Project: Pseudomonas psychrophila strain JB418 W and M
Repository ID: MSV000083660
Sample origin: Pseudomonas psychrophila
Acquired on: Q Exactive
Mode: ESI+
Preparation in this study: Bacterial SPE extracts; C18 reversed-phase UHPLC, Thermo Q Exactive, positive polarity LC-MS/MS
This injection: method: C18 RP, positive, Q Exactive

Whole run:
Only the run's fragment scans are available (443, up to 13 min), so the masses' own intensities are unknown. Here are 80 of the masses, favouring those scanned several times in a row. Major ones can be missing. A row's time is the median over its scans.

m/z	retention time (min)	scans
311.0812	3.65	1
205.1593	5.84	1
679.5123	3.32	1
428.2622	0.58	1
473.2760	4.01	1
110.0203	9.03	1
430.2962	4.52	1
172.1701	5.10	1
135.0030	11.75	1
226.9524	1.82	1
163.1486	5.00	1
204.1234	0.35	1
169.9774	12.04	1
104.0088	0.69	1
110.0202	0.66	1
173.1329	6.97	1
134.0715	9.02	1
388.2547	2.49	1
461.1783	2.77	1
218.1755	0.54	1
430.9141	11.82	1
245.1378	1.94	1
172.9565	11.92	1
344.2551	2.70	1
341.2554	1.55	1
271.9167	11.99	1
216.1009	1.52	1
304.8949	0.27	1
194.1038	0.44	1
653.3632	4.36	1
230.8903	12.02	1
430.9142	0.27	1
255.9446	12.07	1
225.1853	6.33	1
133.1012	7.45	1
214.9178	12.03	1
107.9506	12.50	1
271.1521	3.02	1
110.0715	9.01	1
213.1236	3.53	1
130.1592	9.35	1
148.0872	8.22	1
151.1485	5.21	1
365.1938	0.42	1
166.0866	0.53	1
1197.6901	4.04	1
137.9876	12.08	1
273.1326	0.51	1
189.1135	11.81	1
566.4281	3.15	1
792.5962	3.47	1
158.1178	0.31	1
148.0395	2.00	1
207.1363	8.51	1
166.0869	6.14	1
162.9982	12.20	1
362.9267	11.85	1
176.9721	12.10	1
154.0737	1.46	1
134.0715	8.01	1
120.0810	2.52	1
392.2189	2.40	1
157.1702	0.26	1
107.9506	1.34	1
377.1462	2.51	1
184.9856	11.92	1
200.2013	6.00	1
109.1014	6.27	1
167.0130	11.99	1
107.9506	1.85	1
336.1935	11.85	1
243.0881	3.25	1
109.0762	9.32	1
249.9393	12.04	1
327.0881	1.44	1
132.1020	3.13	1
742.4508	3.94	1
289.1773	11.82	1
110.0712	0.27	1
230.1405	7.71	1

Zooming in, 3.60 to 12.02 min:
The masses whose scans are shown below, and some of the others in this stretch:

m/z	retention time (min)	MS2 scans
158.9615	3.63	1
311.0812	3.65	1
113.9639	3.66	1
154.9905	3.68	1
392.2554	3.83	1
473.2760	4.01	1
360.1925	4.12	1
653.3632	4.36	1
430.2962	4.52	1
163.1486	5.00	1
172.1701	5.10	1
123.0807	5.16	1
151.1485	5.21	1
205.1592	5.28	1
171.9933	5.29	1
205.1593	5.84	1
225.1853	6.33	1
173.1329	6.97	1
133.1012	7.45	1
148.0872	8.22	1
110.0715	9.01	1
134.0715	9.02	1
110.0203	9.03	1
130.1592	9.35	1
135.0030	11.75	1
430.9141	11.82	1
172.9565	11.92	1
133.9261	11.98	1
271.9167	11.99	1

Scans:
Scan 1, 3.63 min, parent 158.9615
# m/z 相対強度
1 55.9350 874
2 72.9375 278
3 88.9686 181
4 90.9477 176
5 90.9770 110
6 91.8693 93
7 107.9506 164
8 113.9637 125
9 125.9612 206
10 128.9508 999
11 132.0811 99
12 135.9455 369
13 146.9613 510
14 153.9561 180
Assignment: Reads as salt cluster ion. (p = 0.80)

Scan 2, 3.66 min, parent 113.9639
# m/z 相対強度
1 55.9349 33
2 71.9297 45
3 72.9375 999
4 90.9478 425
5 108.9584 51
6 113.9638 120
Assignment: Reads as inorganic or metal-containing ion. (p = 0.80)

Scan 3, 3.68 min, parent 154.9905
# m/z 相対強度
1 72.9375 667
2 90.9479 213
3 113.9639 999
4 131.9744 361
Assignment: Reads as inorganic or metal-containing ion. (p = 0.80)

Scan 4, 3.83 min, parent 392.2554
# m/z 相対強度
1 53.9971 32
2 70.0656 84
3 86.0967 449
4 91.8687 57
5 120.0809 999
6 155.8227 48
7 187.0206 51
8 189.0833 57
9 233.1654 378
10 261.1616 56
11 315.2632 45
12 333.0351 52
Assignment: Tentatively Phe-Leu-Ile, CCC(C)C(NC(=O)C(CC(C)C)NC(=O)C(N)Cc1ccccc1)C(=O)O or a related isomer (C21H33N3O4, [M+H]+). (p = 0.52). Class: Polypeptides.
Peaks: 70.0656 C4H8N+ | 86.0967 C5H12N+ | 120.0809 C8H10N+ | 233.1654 C14H21N2O+

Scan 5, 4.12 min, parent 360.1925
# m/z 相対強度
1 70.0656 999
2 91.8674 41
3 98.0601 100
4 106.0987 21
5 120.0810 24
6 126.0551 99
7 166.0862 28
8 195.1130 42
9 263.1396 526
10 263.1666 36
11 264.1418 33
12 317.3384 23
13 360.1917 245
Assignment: Tentatively Pro-Pro-Phe, O=C(O)C(Cc1ccccc1)NC(=O)C1CCCN1C(=O)C1CCCN1 or a related isomer (C19H25N3O4, [M+H]+). (p = 0.52). Class: Polypeptides.
Peaks: 70.0656 C4H8N+ | 98.0601 C5H8NO+ | 126.0551 C6H8NO2+ | 195.1130 C10H15N2O2+ | 263.1396 C14H19N2O3+ (loss of C5H7NO) | 360.1917 C19H26N3O4+ (precursor)
Chance of each structure for C19H25N3O4 [M+H]+: Pro-Pro-Phe, O=C(O)C(Cc1ccccc1)NC(=O)C1CCCN1C(=O)C1CCCN1: 41% | not listed: 59%

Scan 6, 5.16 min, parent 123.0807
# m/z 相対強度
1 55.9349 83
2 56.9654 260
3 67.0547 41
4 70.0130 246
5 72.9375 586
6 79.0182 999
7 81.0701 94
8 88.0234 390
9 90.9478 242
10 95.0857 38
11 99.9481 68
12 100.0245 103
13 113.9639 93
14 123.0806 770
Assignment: Ion C8H11O+, likely [M+H]+ of C8H10O; structure open.

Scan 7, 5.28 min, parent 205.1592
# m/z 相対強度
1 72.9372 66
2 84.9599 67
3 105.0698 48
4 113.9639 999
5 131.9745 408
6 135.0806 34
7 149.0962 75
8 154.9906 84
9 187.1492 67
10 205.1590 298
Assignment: Ion formula probably C14H21O+. Some main peaks are unassigned, so the spectrum may be mixed.

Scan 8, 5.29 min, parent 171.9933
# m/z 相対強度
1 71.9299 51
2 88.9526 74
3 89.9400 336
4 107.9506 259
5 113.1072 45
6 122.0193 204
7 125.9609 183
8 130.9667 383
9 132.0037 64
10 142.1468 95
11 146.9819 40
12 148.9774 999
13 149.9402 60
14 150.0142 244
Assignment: Reads as inorganic or metal-containing ion. (p = 0.80)

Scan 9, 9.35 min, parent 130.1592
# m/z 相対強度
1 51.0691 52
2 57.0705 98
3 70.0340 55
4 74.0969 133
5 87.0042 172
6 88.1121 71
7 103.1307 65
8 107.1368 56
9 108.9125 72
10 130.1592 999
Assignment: The ion is C8H20N+.

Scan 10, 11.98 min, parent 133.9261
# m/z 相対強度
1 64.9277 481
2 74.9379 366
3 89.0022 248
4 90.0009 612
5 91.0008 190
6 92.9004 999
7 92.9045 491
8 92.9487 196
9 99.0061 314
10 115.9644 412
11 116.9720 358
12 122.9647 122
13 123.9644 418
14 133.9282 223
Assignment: Reads as inorganic or metal-containing ion. (p = 0.80)

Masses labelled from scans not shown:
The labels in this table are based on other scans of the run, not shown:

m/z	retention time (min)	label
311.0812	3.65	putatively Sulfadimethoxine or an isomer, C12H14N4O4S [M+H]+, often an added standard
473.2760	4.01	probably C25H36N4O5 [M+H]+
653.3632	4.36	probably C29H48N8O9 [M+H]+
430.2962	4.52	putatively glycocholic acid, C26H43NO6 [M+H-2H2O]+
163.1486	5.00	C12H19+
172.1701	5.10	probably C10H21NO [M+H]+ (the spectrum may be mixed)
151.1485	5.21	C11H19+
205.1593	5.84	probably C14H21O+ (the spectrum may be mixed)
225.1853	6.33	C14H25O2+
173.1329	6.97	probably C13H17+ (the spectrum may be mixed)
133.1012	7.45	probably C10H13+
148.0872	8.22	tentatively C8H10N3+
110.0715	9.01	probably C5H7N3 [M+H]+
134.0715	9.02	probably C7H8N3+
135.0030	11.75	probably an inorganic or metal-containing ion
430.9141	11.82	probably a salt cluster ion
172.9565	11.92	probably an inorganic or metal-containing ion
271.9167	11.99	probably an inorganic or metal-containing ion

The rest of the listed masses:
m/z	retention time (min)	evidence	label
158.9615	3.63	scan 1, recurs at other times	probably a salt cluster ion (perhaps background, or a peak's tail)
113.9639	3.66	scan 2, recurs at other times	probably an inorganic or metal-containing ion (perhaps background, or a peak's tail)
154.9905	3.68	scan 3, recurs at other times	probably an inorganic or metal-containing ion (perhaps background, or a peak's tail)
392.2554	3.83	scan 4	tentatively Phe-Leu-Ile or an isomer, C21H33N3O4 [M+H]+
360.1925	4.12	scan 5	tentatively Pro-Pro-Phe or an isomer, C19H25N3O4 [M+H]+
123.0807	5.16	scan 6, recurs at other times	probably C8H10O [M+H]+ (perhaps background, or a peak's tail)
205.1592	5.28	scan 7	tentatively C14H21O+ (the spectrum may be mixed)
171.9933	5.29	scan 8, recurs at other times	probably an inorganic or metal-containing ion (perhaps background, or a peak's tail)
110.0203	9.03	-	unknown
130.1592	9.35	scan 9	probably C8H20N+
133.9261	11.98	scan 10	probably an inorganic or metal-containing ion